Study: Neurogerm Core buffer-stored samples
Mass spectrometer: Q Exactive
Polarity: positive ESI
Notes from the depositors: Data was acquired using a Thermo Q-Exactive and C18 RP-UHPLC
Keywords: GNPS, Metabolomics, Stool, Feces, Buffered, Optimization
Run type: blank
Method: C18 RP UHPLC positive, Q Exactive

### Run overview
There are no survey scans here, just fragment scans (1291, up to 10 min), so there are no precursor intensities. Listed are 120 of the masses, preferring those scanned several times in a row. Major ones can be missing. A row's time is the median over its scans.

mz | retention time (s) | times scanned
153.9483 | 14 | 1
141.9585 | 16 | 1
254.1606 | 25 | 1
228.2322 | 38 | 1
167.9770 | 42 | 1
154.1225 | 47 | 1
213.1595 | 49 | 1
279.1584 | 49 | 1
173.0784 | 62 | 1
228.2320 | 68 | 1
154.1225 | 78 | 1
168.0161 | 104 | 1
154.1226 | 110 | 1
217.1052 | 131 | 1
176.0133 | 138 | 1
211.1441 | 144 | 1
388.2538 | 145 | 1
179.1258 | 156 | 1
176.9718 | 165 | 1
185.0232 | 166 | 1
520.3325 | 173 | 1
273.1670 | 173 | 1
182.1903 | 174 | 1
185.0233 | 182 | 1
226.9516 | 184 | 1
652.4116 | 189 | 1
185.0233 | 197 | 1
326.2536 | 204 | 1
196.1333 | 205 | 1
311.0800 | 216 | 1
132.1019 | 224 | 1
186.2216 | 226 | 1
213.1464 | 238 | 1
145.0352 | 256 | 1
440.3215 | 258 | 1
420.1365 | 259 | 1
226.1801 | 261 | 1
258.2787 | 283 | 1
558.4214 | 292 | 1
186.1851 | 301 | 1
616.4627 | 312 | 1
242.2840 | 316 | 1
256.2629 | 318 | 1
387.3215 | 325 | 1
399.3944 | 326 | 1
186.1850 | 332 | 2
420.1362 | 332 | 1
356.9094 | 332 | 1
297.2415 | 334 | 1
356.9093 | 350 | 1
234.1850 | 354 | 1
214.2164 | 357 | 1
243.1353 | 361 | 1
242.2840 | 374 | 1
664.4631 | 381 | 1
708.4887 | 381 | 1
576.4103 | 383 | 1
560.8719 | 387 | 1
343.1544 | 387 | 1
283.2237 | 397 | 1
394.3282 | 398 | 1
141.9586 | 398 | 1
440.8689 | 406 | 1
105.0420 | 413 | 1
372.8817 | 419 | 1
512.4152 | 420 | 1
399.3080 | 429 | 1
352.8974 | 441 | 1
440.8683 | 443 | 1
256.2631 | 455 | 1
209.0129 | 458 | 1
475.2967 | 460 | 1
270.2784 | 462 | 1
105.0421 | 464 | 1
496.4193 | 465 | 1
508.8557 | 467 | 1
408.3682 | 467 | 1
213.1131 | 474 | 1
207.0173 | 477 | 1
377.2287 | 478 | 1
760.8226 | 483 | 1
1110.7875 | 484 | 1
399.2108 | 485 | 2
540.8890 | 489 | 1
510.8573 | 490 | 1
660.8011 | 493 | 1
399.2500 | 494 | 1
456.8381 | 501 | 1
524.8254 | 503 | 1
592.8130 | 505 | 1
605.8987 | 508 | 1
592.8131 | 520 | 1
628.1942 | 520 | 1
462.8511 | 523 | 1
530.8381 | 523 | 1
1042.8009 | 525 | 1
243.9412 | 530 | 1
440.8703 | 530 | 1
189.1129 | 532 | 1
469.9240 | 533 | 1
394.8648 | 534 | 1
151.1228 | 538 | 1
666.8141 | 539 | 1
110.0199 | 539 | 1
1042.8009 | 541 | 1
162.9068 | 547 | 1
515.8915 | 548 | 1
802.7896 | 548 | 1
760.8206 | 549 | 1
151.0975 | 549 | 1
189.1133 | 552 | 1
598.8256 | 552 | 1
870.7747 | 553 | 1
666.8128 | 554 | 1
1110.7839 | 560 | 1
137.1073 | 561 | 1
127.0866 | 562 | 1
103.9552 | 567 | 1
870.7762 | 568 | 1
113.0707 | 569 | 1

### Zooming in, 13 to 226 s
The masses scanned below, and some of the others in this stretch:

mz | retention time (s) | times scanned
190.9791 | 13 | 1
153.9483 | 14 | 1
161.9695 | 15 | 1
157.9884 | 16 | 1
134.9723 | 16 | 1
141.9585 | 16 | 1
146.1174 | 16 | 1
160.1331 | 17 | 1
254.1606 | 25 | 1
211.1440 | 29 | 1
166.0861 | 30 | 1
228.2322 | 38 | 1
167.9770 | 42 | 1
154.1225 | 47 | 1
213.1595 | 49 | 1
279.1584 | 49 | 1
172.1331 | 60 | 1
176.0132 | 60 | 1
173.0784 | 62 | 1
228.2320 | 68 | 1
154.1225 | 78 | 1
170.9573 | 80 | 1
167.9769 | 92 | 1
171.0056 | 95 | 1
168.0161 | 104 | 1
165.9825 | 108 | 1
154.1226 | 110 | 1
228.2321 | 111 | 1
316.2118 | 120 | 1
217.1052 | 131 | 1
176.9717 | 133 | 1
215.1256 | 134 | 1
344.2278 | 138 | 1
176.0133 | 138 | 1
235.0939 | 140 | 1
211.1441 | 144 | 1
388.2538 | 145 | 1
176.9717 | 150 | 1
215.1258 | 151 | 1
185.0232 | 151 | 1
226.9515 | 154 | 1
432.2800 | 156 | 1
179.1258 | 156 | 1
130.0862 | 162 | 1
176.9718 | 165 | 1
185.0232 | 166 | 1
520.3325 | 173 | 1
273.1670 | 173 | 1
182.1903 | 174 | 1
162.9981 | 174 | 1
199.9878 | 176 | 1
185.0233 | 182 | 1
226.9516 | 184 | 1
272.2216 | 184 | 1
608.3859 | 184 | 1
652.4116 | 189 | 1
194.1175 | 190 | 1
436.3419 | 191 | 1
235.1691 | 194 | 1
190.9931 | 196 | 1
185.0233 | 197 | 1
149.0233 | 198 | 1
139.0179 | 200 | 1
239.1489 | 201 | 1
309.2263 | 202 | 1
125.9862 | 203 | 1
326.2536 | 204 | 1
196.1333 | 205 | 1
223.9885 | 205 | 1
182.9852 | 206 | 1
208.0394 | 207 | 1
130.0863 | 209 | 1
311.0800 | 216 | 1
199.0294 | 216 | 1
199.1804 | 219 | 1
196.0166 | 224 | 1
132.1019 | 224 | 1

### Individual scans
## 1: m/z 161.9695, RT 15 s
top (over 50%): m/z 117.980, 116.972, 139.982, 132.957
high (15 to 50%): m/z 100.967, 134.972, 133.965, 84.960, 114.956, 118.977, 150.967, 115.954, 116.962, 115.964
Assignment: Likely inorganic or metal-containing ion.

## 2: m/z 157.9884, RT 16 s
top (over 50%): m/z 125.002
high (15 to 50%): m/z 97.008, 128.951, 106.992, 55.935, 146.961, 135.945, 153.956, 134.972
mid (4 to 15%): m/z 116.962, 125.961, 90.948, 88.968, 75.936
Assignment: Likely inorganic or metal-containing ion.

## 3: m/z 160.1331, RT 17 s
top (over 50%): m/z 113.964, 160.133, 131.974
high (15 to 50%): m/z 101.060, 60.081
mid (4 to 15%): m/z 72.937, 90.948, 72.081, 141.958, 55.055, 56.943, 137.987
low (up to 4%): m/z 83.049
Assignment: The ion is C8H18NO2+. Some main peaks are unassigned, so the spectrum may be mixed.

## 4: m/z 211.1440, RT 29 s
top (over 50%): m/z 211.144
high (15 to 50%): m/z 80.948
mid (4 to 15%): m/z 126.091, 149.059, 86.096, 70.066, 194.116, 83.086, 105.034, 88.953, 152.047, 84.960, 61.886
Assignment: Ion C11H19N2O2+, likely [M+H]+ of C11H18N2O2; structure open.

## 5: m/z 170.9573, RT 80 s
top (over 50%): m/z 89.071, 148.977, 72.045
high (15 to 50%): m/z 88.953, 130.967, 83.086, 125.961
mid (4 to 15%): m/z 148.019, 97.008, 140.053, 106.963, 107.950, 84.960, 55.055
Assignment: Not annotated.

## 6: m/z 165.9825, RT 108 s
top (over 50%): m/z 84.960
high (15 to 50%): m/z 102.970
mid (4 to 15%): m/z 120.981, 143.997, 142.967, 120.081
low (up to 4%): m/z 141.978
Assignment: Likely inorganic or metal-containing ion.

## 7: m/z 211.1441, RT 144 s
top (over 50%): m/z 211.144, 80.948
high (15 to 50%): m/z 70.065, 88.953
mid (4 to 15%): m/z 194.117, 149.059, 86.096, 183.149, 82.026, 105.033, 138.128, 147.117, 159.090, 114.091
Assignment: The ion is C11H19N2O2+.

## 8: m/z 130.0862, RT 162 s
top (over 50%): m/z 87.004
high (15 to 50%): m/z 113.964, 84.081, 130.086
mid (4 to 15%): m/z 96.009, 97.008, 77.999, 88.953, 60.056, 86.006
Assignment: Ion formula probably C6H12NO2+. Some main peaks are unassigned, so the spectrum may be mixed.

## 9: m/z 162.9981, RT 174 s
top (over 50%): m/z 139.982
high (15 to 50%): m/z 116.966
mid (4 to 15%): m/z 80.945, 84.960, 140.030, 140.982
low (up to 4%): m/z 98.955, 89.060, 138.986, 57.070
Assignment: Likely inorganic or metal-containing ion.

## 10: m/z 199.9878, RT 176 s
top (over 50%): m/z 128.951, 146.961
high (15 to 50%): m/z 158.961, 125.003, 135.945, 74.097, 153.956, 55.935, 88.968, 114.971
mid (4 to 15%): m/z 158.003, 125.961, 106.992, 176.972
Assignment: Likely iron adduct ion: FeC5H8N2O3+.

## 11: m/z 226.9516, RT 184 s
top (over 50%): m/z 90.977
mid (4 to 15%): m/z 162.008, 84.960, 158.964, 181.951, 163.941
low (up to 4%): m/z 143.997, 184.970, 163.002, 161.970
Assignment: Likely salt cluster ion.

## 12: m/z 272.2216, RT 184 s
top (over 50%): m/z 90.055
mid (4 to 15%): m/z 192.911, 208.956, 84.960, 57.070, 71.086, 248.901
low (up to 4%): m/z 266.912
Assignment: Tentatively 2-(dodecanoylamino)propanoic acid, CCCCCCCCCCCC(=O)NC(C)C(=O)O or a related isomer (C15H29NO3, [M+H]+). Likely class: Carboxylic acids and derivatives.

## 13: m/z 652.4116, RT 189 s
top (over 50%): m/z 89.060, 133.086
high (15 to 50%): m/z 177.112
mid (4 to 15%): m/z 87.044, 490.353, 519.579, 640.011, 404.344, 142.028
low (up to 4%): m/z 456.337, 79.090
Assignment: [M+NH4]+ of C28H58O15, probably HO-PEG14-OH, OCCOCCOCCOCCOCCOCCOCCOCCOCCOCCOCCOCCOCCOCCO.
Candidates for C28H58O15 [M+NH4]+, with the chance of each:
  HO-PEG14-OH, OCCOCCOCCOCCOCCOCCOCCOCCOCCOCCOCCOCCOCCOCCO (85%)
  other (15%)

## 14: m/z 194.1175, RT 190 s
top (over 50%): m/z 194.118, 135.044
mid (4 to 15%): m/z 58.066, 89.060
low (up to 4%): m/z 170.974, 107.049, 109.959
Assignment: Tentatively (4-carboxyphenyl)methyl-trimethylazanium, C[N+](C)(C)Cc1ccc(C(=O)O)cc1 (C11H16NO2, [M]+).
Candidates for C11H16NO2 [M]+, with the chance of each:
  (4-carboxyphenyl)methyl-trimethylazanium, C[N+](C)(C)Cc1ccc(C(=O)O)cc1 (57%)
  (3-carboxyphenyl)methyl-trimethylazanium, C[N+](C)(C)Cc1cccc(C(=O)O)c1 (6%)
  other (37%)

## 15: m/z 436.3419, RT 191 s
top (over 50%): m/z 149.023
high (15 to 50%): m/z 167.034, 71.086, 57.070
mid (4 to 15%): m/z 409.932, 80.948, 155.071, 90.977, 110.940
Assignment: Ion C26H46NO4+, likely [M+NH4]+ of C26H42O4; structure open.
Candidates for C26H42O4 [M+NH4]+, with the chance of each:
  Dinonyl phthalate, CCCCCCCCCOC(=O)c1ccccc1C(=O)OCCCCCCCCC (11%)
  Octyl decyl phthalate, CCCCCCCCCCOC(=O)c1ccccc1C(=O)OCCCCCCCC (5%)
  1-O-heptyl 2-O-undecyl benzene-1,2-dicarboxylate, CCCCCCCCCCCOC(=O)c1ccccc1C(=O)OCCCCCCC (4%)
  bis(2-ethylheptyl) benzene-1,2-dicarboxylate, CCCCCC(CC)COC(=O)c1ccccc1C(=O)OCC(CC)CCCCC (3%)
  other (77%)

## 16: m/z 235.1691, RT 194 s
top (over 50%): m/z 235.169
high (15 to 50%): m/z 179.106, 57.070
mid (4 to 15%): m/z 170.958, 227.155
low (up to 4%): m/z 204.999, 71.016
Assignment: Tentatively 3,5-Ditert-butyl-4-hydroxybenzaldehyde, CC(C)(C)c1cc(C=O)cc(C(C)(C)C)c1O (C15H22O2, [M+H]+).
Candidates for C15H22O2 [M+H]+, with the chance of each:
  3,5-Ditert-butyl-4-hydroxybenzaldehyde, CC(C)(C)c1cc(C=O)cc(C(C)(C)C)c1O (67%)
  3,5-Di-tert-butylsalicylaldehyde, CC(C)(C)c1cc(C=O)c(O)c(C(C)(C)C)c1 (19%)
  3,5-Di-tert-butylbenzoic acid, CC(C)(C)c1cc(C(=O)O)cc(C(C)(C)C)c1 (3%)
  other (11%)

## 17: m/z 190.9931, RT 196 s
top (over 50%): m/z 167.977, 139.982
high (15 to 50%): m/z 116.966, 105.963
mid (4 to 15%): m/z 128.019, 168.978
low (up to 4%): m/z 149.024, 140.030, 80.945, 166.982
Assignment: Likely inorganic or metal-containing ion.

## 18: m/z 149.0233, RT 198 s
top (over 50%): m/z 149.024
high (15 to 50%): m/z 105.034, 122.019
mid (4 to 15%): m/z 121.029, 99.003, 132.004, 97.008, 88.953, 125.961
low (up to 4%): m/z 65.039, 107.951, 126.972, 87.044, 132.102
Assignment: The ion is C8H5O3+. A better scan would help confirm this.

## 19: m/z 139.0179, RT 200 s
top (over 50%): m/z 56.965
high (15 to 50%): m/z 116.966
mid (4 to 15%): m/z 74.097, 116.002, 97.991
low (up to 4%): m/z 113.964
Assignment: Likely inorganic or metal-containing ion.

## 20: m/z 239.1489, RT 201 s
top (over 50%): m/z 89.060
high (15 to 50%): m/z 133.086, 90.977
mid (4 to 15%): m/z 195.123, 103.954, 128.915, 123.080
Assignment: Tentatively pentaethylene glycol, OCCOCCOCCOCCOCCO (C10H22O6, [M+H]+).
Candidates for C10H22O6 [M+H]+, with the chance of each:
  pentaethylene glycol, OCCOCCOCCOCCOCCO (61%)
  other (39%)

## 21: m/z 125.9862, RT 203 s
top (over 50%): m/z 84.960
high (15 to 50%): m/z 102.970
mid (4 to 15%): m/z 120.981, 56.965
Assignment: Likely calcium adduct ion: CaC3H4NO2+.

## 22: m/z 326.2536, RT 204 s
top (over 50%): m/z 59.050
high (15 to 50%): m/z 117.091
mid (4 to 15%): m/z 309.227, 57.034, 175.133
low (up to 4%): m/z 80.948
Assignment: [M+NH4]+ of C15H32O6, probably PPG (5), CC(O)COC(C)COC(C)COC(C)COC(C)CO. Likely class: Organooxygen compounds.
Candidates for C15H32O6 [M+NH4]+, with the chance of each:
  PPG (5), CC(O)COC(C)COC(C)COC(C)COC(C)CO (71%)
  OCCCOCCCOCCCOCCCOCCCO (9%)
  CC(O)COCC(C)OC(C)COCC(C)OC(C)CO (3%)
  other (17%)

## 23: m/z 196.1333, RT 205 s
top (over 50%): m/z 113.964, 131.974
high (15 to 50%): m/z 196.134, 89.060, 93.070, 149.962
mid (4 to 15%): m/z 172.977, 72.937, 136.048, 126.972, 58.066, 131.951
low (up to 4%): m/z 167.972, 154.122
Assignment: Ion formula probably C11H18NO2+. Some main peaks are unassigned, so the spectrum may be mixed.

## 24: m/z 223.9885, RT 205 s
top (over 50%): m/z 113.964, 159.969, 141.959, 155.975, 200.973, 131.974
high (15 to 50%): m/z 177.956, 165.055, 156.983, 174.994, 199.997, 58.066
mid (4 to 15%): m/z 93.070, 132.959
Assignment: Likely inorganic or metal-containing ion.

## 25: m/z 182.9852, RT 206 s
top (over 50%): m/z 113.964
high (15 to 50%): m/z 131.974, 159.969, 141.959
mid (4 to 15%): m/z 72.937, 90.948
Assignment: Likely inorganic or metal-containing ion.

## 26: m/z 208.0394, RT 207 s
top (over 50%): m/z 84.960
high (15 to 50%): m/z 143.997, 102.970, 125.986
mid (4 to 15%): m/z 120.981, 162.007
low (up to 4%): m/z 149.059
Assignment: Likely calcium adduct ion: CaC7H10N3O2+.

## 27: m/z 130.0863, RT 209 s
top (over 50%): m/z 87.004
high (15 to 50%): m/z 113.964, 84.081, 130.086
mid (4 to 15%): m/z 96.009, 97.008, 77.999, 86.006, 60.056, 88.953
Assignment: Ion formula probably C6H12NO2+. Some main peaks are unassigned, so the spectrum may be mixed.

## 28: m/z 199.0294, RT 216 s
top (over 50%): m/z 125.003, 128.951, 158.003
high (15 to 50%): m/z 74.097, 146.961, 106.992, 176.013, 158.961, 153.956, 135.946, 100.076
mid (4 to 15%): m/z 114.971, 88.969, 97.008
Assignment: Unknown.

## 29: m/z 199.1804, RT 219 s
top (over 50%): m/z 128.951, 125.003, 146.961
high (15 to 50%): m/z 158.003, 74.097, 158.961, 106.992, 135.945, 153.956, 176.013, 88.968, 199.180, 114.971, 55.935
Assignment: Ion formula probably C11H23N2O+. Another ion of the same compound would help confirm this. Some main peaks are unassigned, so the spectrum may be mixed.

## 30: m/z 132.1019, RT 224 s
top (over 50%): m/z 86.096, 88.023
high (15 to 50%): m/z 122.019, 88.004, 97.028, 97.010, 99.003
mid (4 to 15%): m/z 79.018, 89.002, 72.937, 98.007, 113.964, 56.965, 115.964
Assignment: Tentatively Leucine, CC(C)CC(N)C(=O)O or a related isomer (C6H13NO2, [M+H]+). Some main peaks are unassigned, so the spectrum may be mixed.

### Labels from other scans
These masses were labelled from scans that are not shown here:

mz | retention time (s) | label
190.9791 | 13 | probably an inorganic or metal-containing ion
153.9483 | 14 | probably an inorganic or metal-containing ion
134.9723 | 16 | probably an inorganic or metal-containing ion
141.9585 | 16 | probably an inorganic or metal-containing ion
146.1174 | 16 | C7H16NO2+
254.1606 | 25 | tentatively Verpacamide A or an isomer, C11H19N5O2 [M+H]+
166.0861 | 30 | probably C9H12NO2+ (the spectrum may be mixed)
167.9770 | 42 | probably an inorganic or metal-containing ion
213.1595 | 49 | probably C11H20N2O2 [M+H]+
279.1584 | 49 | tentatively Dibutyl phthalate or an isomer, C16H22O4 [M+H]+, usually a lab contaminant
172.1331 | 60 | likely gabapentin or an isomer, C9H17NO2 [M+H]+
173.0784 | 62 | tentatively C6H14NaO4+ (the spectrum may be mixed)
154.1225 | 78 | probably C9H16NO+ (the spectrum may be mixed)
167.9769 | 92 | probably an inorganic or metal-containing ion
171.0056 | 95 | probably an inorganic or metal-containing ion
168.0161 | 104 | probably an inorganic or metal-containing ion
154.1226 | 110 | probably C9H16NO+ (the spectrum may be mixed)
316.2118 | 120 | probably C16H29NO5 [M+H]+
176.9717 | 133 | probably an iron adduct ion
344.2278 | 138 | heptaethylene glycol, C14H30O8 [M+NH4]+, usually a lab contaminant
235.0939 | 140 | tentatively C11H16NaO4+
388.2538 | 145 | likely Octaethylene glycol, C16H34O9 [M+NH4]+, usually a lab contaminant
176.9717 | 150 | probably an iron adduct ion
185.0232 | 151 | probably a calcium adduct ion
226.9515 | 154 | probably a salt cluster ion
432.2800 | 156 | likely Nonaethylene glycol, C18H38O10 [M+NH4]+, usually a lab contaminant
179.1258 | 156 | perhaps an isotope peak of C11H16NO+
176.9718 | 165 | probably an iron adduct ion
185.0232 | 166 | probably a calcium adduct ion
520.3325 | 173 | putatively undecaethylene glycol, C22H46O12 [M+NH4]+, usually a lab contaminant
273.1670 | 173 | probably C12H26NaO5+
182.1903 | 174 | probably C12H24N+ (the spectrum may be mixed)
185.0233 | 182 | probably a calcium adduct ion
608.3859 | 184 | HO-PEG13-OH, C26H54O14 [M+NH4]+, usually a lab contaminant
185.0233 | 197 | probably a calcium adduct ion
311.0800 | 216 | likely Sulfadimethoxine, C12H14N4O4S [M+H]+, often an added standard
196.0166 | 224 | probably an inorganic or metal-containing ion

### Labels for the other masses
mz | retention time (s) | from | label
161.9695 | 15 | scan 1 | probably an inorganic or metal-containing ion
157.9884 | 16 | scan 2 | probably an inorganic or metal-containing ion
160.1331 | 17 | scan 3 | probably C8H18NO2+ (the spectrum may be mixed)
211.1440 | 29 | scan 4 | probably C11H18N2O2 [M+H]+
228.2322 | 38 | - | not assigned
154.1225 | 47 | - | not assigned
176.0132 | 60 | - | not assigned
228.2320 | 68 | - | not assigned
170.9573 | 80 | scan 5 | not assigned
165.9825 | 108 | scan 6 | probably an inorganic or metal-containing ion
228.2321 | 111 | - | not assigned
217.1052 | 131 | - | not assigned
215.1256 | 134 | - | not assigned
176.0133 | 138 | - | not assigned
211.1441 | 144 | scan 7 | probably C11H19N2O2+
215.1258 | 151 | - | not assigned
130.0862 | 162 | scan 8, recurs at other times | tentatively C6H12NO2+ (the spectrum may be mixed) (perhaps background, or a peak's tail)
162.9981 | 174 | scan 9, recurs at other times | probably an inorganic or metal-containing ion (perhaps background, or a peak's tail)
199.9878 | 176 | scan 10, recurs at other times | probably an iron adduct ion (perhaps background, or a peak's tail)
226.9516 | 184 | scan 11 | probably a salt cluster ion
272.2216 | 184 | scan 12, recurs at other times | tentatively 2-(dodecanoylamino)propanoic acid or an isomer, C15H29NO3 [M+H]+ (perhaps background, or a peak's tail)
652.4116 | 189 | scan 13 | likely HO-PEG14-OH, C28H58O15 [M+NH4]+, usually a lab contaminant
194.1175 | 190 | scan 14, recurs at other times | tentatively (4-carboxyphenyl)methyl-trimethylazanium, C11H16NO2 [M]+, usually a lab contaminant (perhaps background, or a peak's tail)
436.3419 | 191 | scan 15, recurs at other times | probably C26H42O4 [M+NH4]+ (perhaps background, or a peak's tail)
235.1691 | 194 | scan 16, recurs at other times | tentatively 3,5-Ditert-butyl-4-hydroxybenzaldehyde, C15H22O2 [M+H]+, usually a lab contaminant (perhaps background, or a peak's tail)
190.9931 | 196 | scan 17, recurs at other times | probably an inorganic or metal-containing ion (perhaps background, or a peak's tail)
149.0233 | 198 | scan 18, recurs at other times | probably C8H5O3+ (perhaps background, or a peak's tail)
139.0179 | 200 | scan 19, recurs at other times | probably an inorganic or metal-containing ion (perhaps background, or a peak's tail)
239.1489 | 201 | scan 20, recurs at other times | tentatively pentaethylene glycol, C10H22O6 [M+H]+, usually a lab contaminant (perhaps background, or a peak's tail)
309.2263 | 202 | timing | probably [M+H]+ of the molecule that gives 326.2536 (likely PPG (5)), usually a lab contaminant
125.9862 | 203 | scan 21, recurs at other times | probably a calcium adduct ion (perhaps background, or a peak's tail)
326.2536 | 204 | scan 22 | likely PPG (5), C15H32O6 [M+NH4]+, usually a lab contaminant
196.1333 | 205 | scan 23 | tentatively C11H18NO2+ (the spectrum may be mixed)
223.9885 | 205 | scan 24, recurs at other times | probably an inorganic or metal-containing ion (perhaps background, or a peak's tail)
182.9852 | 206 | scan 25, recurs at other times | probably an inorganic or metal-containing ion (perhaps background, or a peak's tail)
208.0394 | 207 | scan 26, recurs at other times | probably a calcium adduct ion (perhaps background, or a peak's tail)
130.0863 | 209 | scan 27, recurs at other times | tentatively C6H12NO2+ (the spectrum may be mixed) (perhaps background, or a peak's tail)
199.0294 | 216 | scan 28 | not assigned
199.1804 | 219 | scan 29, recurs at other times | tentatively C11H23N2O+ (the spectrum may be mixed) (perhaps background, or a peak's tail)
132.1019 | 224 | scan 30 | tentatively Leucine or an isomer, C6H13NO2 [M+H]+ (the spectrum may be mixed)

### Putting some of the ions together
- At 204 s, 2 masses probably come from one molecule, likely PPG (5) (C15H32O6), usually a lab contaminant: 326.2536 [M+NH4]+ and 309.2263 [M+H]+.